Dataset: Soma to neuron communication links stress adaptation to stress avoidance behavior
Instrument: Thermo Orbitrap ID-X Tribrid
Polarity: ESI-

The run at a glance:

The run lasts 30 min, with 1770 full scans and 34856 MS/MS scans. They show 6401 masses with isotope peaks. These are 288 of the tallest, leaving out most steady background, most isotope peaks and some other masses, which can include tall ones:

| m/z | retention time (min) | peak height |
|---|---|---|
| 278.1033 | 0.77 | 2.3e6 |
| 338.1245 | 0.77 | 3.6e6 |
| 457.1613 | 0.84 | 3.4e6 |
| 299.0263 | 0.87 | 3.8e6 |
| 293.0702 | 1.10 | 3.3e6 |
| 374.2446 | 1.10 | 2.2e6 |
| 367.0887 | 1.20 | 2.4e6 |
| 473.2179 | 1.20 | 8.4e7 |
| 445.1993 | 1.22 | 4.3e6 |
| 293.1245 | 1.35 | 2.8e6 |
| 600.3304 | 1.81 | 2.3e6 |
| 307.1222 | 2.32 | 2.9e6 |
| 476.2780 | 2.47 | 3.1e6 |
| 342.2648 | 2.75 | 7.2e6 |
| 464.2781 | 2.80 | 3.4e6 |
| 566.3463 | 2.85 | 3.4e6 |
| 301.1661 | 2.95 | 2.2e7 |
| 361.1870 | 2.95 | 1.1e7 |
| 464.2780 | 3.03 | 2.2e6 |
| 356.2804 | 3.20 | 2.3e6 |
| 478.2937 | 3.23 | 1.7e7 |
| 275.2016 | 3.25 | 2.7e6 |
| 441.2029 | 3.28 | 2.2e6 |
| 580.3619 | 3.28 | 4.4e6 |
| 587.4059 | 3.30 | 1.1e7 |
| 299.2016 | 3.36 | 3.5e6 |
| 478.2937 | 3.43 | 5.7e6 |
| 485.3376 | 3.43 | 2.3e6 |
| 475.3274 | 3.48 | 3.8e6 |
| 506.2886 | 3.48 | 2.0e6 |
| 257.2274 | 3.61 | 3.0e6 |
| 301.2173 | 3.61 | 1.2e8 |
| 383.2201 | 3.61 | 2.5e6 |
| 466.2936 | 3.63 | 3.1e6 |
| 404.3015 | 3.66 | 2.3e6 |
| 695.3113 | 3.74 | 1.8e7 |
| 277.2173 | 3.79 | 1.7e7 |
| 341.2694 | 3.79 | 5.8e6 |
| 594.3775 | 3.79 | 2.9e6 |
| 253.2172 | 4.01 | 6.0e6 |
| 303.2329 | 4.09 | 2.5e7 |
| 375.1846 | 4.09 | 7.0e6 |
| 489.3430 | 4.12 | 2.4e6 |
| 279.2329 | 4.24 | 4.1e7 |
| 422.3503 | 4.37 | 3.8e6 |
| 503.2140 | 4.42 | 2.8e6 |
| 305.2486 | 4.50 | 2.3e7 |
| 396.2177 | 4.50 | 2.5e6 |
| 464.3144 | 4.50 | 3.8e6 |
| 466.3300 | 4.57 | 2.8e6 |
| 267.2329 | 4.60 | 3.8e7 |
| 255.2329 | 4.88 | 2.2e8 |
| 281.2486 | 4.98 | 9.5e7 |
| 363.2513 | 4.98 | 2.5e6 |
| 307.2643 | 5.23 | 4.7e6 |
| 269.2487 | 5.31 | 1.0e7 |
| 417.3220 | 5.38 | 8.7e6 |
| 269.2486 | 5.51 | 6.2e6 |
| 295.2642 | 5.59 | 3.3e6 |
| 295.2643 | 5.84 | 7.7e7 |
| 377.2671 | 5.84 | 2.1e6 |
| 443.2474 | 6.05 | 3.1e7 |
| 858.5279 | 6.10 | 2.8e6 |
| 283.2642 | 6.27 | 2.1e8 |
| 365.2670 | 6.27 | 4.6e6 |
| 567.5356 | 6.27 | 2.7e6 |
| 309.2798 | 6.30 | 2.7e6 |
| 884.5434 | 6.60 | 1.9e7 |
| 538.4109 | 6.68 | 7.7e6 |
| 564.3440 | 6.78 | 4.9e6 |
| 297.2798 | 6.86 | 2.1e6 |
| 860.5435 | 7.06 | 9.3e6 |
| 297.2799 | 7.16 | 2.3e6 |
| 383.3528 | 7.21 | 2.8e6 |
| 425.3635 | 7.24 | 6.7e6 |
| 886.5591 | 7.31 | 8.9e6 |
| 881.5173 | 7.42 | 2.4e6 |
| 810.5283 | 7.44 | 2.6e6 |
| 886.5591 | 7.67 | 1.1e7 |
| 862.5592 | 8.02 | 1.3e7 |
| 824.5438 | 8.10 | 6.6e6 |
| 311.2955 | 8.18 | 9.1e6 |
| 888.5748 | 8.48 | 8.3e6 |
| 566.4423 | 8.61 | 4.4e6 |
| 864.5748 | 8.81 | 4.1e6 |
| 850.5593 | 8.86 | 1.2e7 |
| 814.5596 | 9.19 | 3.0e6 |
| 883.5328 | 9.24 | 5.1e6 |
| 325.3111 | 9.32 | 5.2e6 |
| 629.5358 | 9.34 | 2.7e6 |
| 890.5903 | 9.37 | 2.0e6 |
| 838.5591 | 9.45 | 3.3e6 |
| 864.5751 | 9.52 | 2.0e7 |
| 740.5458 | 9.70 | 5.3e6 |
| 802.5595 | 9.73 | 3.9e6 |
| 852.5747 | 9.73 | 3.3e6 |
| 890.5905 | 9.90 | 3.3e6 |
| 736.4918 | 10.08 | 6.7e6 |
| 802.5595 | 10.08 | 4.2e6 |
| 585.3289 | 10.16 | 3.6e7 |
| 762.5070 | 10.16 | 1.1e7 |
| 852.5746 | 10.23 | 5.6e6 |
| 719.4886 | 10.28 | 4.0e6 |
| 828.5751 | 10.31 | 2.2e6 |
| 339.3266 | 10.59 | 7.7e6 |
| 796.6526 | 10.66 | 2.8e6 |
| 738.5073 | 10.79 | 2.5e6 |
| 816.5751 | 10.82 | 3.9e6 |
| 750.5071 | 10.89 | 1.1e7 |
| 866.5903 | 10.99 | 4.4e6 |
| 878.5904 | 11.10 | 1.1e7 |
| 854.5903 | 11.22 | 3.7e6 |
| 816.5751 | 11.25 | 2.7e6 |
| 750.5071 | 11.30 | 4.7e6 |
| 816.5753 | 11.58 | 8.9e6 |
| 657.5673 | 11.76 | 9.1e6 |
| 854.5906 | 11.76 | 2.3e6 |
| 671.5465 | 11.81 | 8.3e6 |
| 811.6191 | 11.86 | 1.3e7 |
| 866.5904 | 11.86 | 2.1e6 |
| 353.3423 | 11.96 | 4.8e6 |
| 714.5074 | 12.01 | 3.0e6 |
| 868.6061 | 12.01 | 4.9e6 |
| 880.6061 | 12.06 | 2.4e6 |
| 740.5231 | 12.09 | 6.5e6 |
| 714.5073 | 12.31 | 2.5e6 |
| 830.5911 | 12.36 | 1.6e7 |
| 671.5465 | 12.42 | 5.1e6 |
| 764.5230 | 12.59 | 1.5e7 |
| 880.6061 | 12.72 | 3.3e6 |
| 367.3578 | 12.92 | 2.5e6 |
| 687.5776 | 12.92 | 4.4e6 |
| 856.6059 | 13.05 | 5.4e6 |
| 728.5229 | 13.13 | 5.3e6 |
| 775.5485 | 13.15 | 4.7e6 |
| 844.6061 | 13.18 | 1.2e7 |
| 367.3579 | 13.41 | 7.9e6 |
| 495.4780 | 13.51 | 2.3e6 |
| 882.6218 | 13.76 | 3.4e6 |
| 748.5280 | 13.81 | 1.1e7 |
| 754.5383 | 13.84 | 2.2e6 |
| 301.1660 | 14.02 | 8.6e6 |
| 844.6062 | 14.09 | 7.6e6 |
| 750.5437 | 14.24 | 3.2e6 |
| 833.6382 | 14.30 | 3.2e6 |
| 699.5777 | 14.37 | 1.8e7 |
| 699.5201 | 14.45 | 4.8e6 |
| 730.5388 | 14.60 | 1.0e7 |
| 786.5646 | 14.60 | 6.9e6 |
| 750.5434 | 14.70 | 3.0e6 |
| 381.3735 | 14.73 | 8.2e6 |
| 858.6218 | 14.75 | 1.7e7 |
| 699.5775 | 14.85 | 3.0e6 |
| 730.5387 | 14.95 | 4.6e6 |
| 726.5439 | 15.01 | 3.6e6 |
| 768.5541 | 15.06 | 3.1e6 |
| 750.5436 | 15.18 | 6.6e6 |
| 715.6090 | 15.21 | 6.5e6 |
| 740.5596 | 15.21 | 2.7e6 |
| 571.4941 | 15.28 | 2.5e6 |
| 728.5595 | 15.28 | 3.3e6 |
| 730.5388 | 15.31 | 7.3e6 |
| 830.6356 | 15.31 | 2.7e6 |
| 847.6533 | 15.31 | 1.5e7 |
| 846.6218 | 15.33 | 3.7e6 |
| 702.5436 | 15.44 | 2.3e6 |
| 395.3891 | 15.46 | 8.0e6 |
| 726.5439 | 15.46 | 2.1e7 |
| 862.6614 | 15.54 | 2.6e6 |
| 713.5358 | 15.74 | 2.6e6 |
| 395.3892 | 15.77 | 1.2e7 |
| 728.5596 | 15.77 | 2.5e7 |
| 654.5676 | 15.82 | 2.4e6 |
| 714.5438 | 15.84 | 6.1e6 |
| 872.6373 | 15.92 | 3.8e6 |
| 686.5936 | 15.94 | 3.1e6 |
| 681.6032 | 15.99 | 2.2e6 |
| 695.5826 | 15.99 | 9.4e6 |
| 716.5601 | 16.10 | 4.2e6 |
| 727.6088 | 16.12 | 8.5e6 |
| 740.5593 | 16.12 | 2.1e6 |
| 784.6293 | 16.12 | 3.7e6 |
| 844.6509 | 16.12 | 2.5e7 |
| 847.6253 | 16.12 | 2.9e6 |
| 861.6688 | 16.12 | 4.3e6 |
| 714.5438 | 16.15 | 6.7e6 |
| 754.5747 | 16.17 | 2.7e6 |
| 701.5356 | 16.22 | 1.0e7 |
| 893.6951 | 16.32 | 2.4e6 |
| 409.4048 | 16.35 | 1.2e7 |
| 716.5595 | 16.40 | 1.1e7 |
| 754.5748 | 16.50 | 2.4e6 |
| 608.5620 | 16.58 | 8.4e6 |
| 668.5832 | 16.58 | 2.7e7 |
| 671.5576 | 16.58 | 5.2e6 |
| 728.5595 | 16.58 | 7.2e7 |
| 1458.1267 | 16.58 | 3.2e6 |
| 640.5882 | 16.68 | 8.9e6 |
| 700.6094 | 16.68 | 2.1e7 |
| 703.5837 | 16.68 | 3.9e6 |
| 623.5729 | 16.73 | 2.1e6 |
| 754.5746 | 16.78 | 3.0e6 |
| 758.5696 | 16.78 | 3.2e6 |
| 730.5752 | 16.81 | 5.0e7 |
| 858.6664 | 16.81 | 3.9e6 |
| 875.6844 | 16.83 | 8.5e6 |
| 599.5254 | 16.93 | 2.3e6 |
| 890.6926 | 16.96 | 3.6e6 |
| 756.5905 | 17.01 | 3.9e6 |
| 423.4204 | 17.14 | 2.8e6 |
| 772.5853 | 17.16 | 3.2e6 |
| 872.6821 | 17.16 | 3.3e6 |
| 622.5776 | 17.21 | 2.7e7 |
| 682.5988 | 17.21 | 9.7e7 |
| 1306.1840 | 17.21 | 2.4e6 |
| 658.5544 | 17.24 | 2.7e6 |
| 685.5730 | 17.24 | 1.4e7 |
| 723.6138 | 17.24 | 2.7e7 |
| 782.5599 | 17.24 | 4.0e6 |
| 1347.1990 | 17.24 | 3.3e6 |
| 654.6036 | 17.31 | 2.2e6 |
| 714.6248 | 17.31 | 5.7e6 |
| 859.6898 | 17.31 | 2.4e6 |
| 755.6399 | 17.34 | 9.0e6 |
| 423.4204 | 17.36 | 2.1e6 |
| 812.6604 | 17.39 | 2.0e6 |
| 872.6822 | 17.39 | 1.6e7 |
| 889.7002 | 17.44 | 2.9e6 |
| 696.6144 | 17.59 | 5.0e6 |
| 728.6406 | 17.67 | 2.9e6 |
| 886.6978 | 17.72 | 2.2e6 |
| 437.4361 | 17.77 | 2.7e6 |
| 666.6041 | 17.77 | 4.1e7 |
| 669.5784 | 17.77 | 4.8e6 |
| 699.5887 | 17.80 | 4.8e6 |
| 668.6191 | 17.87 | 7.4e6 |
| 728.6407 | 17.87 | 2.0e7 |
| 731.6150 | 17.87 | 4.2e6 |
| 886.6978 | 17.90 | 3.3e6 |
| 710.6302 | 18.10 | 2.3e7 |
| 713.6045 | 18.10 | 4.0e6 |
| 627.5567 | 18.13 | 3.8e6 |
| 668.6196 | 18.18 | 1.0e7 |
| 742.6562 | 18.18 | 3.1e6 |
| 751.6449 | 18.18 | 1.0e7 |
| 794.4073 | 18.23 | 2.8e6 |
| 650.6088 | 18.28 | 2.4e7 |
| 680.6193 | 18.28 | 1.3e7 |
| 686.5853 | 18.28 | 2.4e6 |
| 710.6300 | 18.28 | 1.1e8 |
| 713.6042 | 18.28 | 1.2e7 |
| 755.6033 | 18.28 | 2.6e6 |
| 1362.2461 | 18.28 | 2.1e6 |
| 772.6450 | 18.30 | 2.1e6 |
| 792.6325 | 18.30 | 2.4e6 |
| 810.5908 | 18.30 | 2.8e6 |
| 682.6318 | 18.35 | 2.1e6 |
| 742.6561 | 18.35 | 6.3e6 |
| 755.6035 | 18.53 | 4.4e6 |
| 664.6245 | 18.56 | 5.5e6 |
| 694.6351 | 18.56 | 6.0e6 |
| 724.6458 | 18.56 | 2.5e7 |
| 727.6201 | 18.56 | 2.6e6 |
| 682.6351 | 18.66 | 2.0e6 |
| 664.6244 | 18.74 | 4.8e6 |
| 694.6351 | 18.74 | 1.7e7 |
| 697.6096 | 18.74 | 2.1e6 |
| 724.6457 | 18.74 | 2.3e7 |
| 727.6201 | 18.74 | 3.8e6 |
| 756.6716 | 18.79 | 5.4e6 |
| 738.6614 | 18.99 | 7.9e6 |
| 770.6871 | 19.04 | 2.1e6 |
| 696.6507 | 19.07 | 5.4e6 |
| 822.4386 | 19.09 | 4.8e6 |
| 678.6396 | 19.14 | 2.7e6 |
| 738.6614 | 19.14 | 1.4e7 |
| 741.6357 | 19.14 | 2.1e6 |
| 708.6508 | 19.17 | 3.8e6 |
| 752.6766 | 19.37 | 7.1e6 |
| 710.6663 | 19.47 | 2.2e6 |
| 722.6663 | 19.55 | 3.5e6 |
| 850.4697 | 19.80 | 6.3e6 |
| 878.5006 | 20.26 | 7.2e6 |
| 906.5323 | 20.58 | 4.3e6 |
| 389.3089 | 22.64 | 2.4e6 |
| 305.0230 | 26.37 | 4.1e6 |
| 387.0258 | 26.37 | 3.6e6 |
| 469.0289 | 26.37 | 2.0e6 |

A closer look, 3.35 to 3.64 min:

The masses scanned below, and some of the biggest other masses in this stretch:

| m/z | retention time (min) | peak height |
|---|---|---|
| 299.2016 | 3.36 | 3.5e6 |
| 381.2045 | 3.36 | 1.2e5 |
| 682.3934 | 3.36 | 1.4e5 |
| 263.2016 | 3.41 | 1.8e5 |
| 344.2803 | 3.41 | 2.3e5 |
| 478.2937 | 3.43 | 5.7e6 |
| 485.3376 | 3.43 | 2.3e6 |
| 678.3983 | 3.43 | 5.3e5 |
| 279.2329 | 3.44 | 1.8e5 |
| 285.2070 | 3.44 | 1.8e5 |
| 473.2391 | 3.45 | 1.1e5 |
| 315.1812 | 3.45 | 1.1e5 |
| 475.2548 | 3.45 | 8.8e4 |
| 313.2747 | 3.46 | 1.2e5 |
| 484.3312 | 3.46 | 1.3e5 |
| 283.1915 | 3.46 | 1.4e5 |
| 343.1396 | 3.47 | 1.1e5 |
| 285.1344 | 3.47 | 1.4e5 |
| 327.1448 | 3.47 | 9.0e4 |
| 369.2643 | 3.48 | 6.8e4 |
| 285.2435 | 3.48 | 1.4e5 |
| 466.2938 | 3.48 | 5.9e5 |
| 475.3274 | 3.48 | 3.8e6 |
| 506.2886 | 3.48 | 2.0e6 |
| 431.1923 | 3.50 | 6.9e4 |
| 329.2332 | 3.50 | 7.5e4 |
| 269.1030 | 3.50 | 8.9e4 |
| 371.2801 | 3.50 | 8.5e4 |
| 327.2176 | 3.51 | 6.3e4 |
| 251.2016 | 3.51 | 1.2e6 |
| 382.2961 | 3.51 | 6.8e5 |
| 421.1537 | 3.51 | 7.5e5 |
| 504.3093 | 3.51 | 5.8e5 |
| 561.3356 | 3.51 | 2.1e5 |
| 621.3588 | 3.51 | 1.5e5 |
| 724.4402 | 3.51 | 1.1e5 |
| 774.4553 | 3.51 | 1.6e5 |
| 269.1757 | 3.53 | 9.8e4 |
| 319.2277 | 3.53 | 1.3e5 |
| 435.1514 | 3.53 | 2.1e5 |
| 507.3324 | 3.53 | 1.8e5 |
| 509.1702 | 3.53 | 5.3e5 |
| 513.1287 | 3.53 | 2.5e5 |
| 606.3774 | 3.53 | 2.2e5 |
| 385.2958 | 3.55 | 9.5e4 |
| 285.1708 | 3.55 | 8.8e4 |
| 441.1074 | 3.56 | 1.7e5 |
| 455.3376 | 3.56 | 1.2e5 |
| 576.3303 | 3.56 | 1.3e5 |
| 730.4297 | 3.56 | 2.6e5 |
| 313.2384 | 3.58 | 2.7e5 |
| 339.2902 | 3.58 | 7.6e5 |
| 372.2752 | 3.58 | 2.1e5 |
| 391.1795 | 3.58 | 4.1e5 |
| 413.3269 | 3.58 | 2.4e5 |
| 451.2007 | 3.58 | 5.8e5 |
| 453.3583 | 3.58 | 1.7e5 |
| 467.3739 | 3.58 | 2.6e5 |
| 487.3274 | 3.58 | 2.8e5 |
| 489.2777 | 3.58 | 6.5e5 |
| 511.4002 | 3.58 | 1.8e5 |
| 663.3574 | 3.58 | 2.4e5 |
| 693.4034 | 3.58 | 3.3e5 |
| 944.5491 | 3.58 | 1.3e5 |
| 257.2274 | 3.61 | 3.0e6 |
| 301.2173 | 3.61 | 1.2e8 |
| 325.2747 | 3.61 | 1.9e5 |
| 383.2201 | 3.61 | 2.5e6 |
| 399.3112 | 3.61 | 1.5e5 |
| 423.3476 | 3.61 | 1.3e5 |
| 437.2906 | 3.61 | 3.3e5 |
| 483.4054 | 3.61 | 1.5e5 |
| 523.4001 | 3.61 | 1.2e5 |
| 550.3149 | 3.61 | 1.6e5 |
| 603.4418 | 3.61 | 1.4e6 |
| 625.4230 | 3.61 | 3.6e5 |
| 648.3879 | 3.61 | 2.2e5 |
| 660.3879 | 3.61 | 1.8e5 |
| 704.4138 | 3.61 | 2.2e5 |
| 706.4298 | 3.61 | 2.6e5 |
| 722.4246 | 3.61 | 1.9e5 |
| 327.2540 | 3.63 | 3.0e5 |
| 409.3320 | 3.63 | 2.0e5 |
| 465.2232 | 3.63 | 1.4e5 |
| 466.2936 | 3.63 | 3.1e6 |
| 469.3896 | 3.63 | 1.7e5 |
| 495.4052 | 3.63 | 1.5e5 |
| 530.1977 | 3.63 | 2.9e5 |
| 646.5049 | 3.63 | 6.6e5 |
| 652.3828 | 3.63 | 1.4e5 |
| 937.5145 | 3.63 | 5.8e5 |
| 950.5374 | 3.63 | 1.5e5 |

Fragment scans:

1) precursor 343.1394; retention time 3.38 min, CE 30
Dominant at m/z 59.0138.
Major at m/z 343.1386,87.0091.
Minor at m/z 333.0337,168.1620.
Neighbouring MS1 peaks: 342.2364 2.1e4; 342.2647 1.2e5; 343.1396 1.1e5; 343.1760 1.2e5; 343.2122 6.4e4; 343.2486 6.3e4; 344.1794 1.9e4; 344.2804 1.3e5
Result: Composition C16H23O8-; not identified further. Confidence 0.90.
Peak formulas, by exact mass: 343.1386 C16H23O8- (precursor) | 87.0091 C3H3O3- | 59.0138 C2H3O2-

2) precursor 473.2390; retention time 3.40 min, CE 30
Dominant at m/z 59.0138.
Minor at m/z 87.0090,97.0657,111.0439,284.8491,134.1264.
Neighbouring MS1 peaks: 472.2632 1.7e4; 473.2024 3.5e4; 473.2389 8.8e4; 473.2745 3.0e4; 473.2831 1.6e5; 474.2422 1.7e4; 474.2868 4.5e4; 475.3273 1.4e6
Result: Formula: undetermined. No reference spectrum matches. The spectrum may be mixed.

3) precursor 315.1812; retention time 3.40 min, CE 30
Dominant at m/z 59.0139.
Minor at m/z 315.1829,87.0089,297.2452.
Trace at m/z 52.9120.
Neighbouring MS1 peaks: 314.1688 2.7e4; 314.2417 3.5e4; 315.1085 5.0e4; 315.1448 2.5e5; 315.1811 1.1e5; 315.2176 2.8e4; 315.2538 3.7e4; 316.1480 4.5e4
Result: Tentative composition C16H27O6-. Confidence 0.65. The spectrum may be mixed.
Peak formulas, by exact mass: 315.1829 C16H27O6- (precursor) | 87.0089 C3H3O3- | 59.0139 C2H3O2-

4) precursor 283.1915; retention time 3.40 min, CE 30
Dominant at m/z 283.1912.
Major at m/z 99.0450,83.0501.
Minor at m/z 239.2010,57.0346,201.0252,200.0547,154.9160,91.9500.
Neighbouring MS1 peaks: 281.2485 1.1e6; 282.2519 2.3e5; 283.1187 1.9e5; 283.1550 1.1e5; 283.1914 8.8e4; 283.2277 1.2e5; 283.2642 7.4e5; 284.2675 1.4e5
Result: Composition C16H27O4-; not identified further. A better scan would help confirm this. Confidence 0.96. The spectrum may be mixed.
Peak formulas, by exact mass: 283.1912 C16H27O4- (precursor) | 239.2010 C15H27O2- loss of CO2 | 99.0450 C5H7O2- | 83.0501 C5H7O- | 57.0346 C3H5O-

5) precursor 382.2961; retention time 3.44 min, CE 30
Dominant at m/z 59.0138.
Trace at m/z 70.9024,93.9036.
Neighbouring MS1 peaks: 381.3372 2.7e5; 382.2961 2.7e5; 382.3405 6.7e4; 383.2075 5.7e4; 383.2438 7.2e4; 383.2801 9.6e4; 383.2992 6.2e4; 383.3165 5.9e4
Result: Composition C22H40NO4-; not identified further. Confidence 0.98.
Peak formulas, by exact mass: 59.0138 C2H3O2-

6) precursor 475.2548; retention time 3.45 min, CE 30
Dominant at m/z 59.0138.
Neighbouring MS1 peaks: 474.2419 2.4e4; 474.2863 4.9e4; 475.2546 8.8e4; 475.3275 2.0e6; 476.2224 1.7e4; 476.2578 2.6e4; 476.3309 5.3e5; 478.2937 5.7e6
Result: Tentative composition C23H39O10-. A better scan would help confirm this. Confidence 0.72. The spectrum may be mixed.
Peak formulas, by exact mass: 59.0138 C2H3O2-

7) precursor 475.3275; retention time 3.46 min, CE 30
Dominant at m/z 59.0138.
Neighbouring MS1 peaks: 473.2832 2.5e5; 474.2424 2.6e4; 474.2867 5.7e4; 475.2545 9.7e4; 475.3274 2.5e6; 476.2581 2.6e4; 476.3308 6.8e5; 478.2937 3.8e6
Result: Tentative composition C25H47O8-. A better scan would help confirm this. Confidence 0.82.
Peak formulas, by exact mass: 59.0138 C2H3O2-

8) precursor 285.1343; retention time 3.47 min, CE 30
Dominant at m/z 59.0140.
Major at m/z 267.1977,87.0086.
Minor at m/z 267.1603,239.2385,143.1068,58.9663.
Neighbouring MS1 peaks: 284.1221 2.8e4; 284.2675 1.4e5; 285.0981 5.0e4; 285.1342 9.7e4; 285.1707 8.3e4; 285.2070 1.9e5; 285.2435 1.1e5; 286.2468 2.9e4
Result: Tentative composition C14H21O6-. A better scan would help confirm this. Confidence 0.80. The spectrum may be mixed.
Peak formulas, by exact mass: 143.1068 C8H15O2- | 87.0086 C3H3O3- | 59.0140 C2H3O2-

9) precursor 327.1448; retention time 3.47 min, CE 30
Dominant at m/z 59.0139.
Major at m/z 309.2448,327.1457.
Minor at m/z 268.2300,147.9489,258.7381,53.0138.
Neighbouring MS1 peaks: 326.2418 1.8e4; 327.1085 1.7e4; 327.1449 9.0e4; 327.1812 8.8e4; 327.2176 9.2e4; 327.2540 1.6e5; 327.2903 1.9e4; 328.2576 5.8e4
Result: Tentative composition C16H23O7-. A better scan would help confirm this. The spectrum may be mixed.

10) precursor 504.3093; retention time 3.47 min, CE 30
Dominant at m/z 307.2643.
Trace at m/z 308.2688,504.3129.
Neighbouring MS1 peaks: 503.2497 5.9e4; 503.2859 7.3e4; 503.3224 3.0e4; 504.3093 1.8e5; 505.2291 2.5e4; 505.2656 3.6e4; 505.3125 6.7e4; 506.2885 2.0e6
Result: [M-H]- of LPE 20:2, C25H48NO7P (rule-based lipid annotation).
Peak formulas, by exact mass: 504.3129 C25H47NO7P- (precursor) | 307.2643 C20H35O2-

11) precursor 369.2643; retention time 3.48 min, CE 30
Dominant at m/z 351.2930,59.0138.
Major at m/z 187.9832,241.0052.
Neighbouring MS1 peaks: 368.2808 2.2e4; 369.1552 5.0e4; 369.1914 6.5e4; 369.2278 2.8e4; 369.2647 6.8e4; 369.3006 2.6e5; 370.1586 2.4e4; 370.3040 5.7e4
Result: Tentative composition C21H37O5-. The spectrum may be mixed.

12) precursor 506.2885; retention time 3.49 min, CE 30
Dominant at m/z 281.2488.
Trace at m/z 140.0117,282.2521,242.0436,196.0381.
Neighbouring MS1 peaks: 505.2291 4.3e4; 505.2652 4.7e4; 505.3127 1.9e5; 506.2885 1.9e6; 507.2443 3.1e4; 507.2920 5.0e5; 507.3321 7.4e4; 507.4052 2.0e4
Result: Likely formula C24H46NO8P ([M-H]-, ion C24H45NO8P-). Confidence 0.99. Class: Glycerophospholipids.
Peak formulas, by exact mass: 281.2488 C18H33O2- | 242.0436 C6H13NO7P- | 140.0117 C2H7NO4P-
Chance of each structure for C24H46NO8P [M-H]-: 15% CCCCCCCCC=CCCCCCCCC(=O)OCC(COP(=O)(O)OCCN)OC=O (in silico) | 8% CCCCCCCCC=CCCCCCCCC(=O)OC(COC=O)COP(=O)(O)OCCN (in silico) | 77% not listed

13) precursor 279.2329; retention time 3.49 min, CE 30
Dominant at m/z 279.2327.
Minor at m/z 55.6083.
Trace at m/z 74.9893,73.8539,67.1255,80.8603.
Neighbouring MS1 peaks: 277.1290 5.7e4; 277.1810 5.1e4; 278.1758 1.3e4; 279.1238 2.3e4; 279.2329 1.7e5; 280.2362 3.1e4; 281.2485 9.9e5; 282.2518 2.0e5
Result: Composition C18H31O2-; not identified further. A better scan would help confirm this.

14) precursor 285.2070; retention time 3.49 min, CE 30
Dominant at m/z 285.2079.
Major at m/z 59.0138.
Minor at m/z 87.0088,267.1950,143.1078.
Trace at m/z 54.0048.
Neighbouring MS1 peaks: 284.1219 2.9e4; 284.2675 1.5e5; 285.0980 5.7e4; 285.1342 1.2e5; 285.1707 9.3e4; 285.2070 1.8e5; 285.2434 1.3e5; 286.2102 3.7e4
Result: Likely formula C16H30O4 ([M-H]-, ion C16H29O4-). Confidence 0.73. The spectrum may be mixed.
Peak formulas, by exact mass: 285.2079 C16H29O4- (precursor) | 143.1078 C8H15O2- | 87.0088 C3H3O3- | 59.0138 C2H3O2-

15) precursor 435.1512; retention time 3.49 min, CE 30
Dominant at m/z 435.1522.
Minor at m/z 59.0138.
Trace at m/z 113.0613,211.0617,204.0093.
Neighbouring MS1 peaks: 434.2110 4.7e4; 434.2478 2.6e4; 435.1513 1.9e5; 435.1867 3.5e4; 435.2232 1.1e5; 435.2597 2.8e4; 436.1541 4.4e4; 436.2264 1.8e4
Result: Tentative composition C18H27O12-. A better scan would help confirm this. Confidence 0.71. The spectrum may be mixed.
Peak formulas, by exact mass: 435.1522 C18H27O12- (precursor) | 211.0617 C10H11O5- | 113.0613 C6H9O2- | 59.0138 C2H3O2-

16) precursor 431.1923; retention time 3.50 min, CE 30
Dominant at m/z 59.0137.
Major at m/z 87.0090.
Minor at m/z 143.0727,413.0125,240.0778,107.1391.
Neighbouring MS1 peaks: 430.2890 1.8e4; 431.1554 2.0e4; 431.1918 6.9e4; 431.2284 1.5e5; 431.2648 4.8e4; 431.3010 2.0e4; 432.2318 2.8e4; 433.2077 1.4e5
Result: Composition C20H31O10-; not identified further. A better scan would help confirm this. Confidence 0.91. The spectrum may be mixed.
Peak formulas, by exact mass: 87.0090 C3H3O3- | 59.0137 C2H3O2-

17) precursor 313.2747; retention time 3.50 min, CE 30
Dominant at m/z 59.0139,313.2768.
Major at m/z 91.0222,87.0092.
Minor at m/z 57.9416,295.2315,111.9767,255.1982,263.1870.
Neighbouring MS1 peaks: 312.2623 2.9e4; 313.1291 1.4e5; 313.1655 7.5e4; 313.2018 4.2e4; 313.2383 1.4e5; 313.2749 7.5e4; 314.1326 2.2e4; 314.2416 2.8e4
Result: Formula: undetermined. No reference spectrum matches. The spectrum may be mixed.

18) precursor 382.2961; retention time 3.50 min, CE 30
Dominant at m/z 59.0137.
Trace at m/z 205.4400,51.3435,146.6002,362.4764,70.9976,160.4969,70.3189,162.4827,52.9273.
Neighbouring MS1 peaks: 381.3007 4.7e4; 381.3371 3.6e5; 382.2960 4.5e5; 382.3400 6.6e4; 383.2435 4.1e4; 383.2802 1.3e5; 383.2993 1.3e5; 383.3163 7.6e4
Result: Composition C22H40NO4-; not identified further. Confidence 0.95.
Peak formulas, by exact mass: 59.0137 C2H3O2-

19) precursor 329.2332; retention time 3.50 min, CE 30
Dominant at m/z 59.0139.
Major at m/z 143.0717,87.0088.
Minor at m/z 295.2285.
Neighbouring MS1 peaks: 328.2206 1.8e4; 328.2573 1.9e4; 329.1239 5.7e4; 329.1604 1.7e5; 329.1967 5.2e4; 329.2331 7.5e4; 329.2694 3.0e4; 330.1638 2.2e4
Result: Composition C18H33O5-; not identified further. A better scan would help confirm this. Confidence 0.97. The spectrum may be mixed.
Peak formulas, by exact mass: 143.0717 C7H11O3- | 87.0088 C3H3O3- | 59.0139 C2H3O2-

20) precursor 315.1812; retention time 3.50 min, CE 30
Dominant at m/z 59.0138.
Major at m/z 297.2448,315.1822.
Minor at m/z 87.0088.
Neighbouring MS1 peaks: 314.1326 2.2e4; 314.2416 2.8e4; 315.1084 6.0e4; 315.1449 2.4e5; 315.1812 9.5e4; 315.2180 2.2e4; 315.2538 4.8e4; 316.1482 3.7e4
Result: Tentative composition C16H27O6-. Confidence 0.65. The spectrum may be mixed.
Peak formulas, by exact mass: 315.1822 C16H27O6- (precursor) | 87.0088 C3H3O3- | 59.0138 C2H3O2-

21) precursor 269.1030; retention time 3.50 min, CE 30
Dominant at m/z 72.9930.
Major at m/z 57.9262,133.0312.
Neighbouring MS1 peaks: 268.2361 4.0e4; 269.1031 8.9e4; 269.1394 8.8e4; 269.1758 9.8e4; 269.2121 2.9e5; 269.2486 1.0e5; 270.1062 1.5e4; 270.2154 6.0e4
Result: Tentative composition C13H17O6-. A better scan would help confirm this. The spectrum may be mixed.

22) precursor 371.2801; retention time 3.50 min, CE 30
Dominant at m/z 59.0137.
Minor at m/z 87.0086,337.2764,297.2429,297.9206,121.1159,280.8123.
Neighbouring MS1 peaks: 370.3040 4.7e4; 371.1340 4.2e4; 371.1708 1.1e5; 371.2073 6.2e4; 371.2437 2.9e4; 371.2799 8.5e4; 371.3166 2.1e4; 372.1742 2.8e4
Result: Composition C21H39O5-; not identified further. Confidence 0.92.
Peak formulas, by exact mass: 297.2429 C18H33O3- loss of C3H6O2 | 87.0086 C3H3O3- | 59.0137 C2H3O2-

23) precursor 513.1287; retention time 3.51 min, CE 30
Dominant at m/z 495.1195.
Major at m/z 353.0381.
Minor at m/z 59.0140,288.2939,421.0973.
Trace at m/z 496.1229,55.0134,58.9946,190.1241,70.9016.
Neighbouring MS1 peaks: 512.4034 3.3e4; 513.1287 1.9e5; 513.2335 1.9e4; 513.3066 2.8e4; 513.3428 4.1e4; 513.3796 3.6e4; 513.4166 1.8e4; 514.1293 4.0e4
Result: C19H20F3N8O4S- fits the precursor's mass; [M-H]- of C19H21F3N8O4S. Structure not assigned.
Peak formulas, by exact mass: 495.1195 C19H18F3N8O3S- loss of H2O | 421.0973 C16H16FN7O4S-• | 353.0381 C11H7F2N8O2S- | 59.0140 C2H3O2- | 58.9946 C2FO-

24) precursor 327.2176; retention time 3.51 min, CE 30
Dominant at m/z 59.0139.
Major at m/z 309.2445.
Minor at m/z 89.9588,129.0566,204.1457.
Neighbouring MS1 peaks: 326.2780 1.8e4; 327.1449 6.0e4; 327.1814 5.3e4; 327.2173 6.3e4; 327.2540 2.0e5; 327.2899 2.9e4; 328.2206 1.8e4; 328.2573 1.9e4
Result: Tentative composition C18H31O5-. Confidence 0.76. The spectrum may be mixed.
Peak formulas, by exact mass: 129.0566 C6H9O3- | 59.0139 C2H3O2-

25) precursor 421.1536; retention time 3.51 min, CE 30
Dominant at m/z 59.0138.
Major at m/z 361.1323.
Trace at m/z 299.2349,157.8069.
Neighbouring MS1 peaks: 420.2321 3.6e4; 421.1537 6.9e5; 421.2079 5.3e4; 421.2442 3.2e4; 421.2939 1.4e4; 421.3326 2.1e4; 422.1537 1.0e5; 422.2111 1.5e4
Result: Tentative composition C18H29O9S-. Confidence 0.54.
Peak formulas, by exact mass: 361.1323 C16H25O7S- loss of C2H4O2 | 59.0138 C2H3O2-

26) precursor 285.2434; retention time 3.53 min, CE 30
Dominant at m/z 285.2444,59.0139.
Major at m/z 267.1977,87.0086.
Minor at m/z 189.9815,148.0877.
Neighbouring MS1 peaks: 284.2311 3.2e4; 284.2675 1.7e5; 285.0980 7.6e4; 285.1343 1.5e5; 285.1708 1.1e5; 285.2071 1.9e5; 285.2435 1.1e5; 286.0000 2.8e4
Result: Tentative composition C17H33O3-. A better scan would help confirm this. Confidence 0.89. The spectrum may be mixed.
Peak formulas, by exact mass: 285.2444 C17H33O3- (precursor) | 87.0086 C3H3O3- | 59.0139 C2H3O2-

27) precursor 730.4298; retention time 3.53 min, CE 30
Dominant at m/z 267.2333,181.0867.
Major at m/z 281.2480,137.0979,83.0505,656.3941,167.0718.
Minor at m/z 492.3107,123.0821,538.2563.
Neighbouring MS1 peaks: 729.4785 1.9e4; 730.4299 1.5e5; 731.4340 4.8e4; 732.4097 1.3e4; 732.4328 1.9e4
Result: Tentative composition C37H65NO11P-. Confidence 0.64.
Peak formulas, by exact mass: 656.3941 C34H59NO9P- loss of C3H6O2 | 538.2563 C24H43O11P-• | 492.3107 C24H47NO7P- | 281.2480 C18H33O2- | 267.2333 C17H31O2- | 181.0867 C10H13O3- | 167.0718 C9H11O3- | 137.0979 C9H13O- | 123.0821 C8H11O- | 83.0505 C5H7O-

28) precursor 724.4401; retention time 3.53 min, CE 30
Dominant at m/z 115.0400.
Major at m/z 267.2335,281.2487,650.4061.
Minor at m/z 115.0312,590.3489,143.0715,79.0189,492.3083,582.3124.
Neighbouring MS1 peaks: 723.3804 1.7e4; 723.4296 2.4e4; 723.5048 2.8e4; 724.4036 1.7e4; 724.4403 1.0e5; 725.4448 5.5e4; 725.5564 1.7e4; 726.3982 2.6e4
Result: Formula: undetermined. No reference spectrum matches.

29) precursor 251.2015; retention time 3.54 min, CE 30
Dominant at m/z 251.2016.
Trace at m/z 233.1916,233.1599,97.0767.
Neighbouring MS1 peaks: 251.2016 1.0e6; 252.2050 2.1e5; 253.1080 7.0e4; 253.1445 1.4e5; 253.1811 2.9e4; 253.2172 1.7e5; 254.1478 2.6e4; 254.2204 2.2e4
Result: Likely formula C16H28O2 ([M-H]-, ion C16H27O2-).

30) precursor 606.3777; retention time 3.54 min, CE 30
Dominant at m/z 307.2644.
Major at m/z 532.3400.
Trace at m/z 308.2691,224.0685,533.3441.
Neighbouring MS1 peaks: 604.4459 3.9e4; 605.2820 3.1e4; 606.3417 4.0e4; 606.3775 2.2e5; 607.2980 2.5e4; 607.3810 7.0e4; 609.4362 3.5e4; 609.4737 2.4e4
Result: Tentatively the lipid LPC 20:2 (C28H54NO7P, [M+CH3COO]-). Confidence 0.67.
Peak formulas, by exact mass: 532.3400 C27H51NO7P- loss of C3H6O2 | 307.2644 C20H35O2- | 224.0685 C7H15NO5P-

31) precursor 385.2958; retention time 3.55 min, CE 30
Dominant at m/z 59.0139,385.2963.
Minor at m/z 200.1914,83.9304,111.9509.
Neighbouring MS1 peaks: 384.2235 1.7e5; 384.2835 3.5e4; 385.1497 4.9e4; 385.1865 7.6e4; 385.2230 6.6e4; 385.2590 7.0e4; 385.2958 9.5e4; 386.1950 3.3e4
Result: Composition C22H41O5-; not identified further. A better scan would help confirm this. Confidence 0.93. The spectrum may be mixed.
Peak formulas, by exact mass: 385.2963 C22H41O5- (precursor) | 59.0139 C2H3O2-

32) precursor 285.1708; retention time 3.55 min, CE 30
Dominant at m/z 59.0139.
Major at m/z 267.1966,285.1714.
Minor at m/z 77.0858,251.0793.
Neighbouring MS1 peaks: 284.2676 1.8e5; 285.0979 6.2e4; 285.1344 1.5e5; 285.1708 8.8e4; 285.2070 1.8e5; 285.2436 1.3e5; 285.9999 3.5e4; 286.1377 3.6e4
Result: Tentative composition C15H25O5-. A better scan would help confirm this. Confidence 0.89. The spectrum may be mixed.
Peak formulas, by exact mass: 285.1714 C15H25O5- (precursor) | 59.0139 C2H3O2-

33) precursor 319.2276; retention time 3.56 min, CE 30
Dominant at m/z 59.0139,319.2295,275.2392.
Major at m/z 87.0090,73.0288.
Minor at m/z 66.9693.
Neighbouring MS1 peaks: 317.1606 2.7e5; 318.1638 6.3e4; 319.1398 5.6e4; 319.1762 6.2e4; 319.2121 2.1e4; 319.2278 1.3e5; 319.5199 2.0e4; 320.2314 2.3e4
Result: Likely formula C20H32O3 ([M-H]-, ion C20H31O3-). Confidence 0.71. The spectrum may be mixed.
Peak formulas, by exact mass: 319.2295 C20H31O3- (precursor) | 87.0090 C3H3O3- | 73.0288 C3H5O2- | 59.0139 C2H3O2-

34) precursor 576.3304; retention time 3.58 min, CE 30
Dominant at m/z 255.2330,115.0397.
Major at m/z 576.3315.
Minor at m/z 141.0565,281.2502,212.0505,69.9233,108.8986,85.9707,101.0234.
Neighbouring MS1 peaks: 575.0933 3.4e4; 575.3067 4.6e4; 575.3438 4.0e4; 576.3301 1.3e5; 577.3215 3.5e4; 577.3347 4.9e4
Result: Tentative composition C28H51NO9P-.
Peak formulas, by exact mass: 576.3315 C28H51NO9P- (precursor) | 255.2330 C16H31O2- | 141.0565 C7H9O3- | 115.0397 C5H7O3-

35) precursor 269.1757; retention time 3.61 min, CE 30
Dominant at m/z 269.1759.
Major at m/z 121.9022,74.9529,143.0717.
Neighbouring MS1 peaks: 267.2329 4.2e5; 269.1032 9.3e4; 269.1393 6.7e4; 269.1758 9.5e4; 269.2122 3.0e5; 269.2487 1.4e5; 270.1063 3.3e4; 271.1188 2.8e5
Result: Tentative composition C15H25O4-. The spectrum may be mixed.

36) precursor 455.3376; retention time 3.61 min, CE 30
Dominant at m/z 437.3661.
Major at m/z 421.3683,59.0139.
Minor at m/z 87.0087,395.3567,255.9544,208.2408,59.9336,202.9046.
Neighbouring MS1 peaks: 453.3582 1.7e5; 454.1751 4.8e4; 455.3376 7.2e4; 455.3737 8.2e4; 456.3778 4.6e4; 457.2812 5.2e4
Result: Tentative composition C26H47O6-. This ion alone may not settle the call. Much of the strong signal is not assigned to this ion. The spectrum may be mixed.

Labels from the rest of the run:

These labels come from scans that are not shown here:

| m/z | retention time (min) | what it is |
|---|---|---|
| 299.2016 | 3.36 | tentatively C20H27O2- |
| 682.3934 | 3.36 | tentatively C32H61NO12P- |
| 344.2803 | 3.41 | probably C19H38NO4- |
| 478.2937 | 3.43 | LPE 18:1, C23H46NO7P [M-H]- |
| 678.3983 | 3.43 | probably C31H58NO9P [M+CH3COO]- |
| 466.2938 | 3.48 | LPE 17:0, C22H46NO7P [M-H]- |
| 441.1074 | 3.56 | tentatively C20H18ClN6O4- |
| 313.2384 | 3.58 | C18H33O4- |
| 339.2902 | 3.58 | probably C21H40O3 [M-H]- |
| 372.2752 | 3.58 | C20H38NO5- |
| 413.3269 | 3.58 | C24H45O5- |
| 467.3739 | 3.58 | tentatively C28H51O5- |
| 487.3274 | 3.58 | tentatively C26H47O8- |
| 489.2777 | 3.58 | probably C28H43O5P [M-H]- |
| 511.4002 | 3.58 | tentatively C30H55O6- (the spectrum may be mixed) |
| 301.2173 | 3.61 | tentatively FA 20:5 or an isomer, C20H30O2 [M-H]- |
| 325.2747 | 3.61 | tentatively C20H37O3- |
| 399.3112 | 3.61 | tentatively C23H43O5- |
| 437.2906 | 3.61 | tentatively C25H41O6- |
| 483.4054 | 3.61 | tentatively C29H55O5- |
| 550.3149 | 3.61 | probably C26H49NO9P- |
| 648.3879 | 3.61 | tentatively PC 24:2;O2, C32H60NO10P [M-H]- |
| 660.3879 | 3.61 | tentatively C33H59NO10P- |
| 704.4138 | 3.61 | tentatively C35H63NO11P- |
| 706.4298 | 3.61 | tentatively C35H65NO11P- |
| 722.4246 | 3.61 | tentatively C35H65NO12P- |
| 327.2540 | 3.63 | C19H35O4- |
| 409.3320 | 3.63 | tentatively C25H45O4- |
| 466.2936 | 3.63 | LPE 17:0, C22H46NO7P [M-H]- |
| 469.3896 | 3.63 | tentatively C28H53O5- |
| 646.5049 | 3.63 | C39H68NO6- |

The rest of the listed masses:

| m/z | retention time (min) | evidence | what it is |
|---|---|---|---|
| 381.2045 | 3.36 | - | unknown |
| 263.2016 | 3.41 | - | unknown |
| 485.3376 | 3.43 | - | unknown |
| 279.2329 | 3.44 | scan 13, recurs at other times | probably C18H31O2- (perhaps background, or a peak's tail) |
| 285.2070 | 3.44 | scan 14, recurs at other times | probably C16H30O4 [M-H]- (the spectrum may be mixed) (perhaps background, or a peak's tail) |
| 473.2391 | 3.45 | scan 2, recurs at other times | unknown (perhaps background, or a peak's tail) |
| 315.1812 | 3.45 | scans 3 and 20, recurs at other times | tentatively C16H27O6- (the spectrum may be mixed) (perhaps background, or a peak's tail) |
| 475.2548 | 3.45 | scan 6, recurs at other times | tentatively C23H39O10- (the spectrum may be mixed) (perhaps background, or a peak's tail) |
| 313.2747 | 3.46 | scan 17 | unknown |
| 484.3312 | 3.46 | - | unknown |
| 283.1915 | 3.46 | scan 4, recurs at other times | probably C16H27O4- (the spectrum may be mixed) (perhaps background, or a peak's tail) |
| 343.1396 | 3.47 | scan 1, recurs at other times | C16H23O8- (perhaps background, or a peak's tail) |
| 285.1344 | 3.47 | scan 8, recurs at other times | tentatively C14H21O6- (the spectrum may be mixed) (perhaps background, or a peak's tail) |
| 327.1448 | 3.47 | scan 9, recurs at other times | tentatively C16H23O7- (the spectrum may be mixed) (perhaps background, or a peak's tail) |
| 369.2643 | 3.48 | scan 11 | tentatively C21H37O5- (the spectrum may be mixed) |
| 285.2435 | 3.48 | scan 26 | tentatively C17H33O3- (the spectrum may be mixed) |
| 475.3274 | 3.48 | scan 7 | tentatively C25H47O8- |
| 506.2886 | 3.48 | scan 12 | probably C24H46NO8P [M-H]- |
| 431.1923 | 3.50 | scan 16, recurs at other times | probably C20H31O10- (the spectrum may be mixed) (perhaps background, or a peak's tail) |
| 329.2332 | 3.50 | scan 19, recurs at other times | probably C18H33O5- (the spectrum may be mixed) (perhaps background, or a peak's tail) |
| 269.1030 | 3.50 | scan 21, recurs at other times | tentatively C13H17O6- (the spectrum may be mixed) (perhaps background, or a peak's tail) |
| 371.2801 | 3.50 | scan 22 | C21H39O5- |
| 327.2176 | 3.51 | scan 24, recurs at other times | tentatively C18H31O5- (the spectrum may be mixed) (perhaps background, or a peak's tail) |
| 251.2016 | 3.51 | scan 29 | probably C16H28O2 [M-H]- |
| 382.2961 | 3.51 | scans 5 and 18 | C22H40NO4- |
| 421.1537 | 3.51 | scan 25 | tentatively C18H29O9S- |
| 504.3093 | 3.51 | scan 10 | LPE 20:2, C25H48NO7P [M-H]- |
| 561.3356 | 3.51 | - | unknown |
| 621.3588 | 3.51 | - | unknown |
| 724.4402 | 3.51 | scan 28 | unknown |
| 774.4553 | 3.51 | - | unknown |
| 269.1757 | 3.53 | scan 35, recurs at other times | tentatively C15H25O4- (the spectrum may be mixed) (perhaps background, or a peak's tail) |
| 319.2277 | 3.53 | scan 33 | probably C20H32O3 [M-H]- (the spectrum may be mixed) |
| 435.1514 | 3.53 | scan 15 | tentatively C18H27O12- (the spectrum may be mixed) |
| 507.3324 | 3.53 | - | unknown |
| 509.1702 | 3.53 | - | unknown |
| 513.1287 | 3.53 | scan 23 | probably C19H21F3N8O4S [M-H]- |
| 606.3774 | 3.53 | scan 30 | tentatively LPC 20:2, C28H54NO7P [M+CH3COO]- |
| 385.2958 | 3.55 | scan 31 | probably C22H41O5- (the spectrum may be mixed) |
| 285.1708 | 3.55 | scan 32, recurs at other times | tentatively C15H25O5- (the spectrum may be mixed) (perhaps background, or a peak's tail) |
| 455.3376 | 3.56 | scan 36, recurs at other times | tentatively C26H47O6- (the spectrum may be mixed) (perhaps background, or a peak's tail) |
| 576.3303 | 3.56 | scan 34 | tentatively C28H51NO9P- |
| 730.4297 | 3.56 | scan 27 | tentatively C37H65NO11P- |
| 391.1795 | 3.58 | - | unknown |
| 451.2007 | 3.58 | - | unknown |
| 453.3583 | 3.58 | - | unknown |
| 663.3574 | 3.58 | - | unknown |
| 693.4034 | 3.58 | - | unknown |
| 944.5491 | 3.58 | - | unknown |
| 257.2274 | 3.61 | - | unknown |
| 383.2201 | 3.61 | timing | probably [M-H+CH3COONa]- of the molecule that gives 301.2173 (tentatively FA 20:5 or an isomer) |
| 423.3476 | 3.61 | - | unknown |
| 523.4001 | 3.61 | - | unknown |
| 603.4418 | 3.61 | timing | probably [2M-H]- of the molecule that gives 301.2173 (tentatively FA 20:5 or an isomer) |
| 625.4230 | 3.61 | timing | probably [2M+Na-2H]- of the molecule that gives 301.2173 (tentatively FA 20:5 or an isomer) |
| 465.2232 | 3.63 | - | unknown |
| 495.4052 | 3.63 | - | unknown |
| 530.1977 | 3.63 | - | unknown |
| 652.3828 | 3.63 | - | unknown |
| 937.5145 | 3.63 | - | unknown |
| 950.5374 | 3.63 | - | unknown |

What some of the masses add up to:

- At 3.61 min, 4 masses probably come from one molecule, tentatively FA 20:5 or an isomer (C20H30O2): 301.2173 [M-H]-, 383.2201 [M-H+CH3COONa]-, 603.4418 [2M-H]- and 625.4230 [2M+Na-2H]-.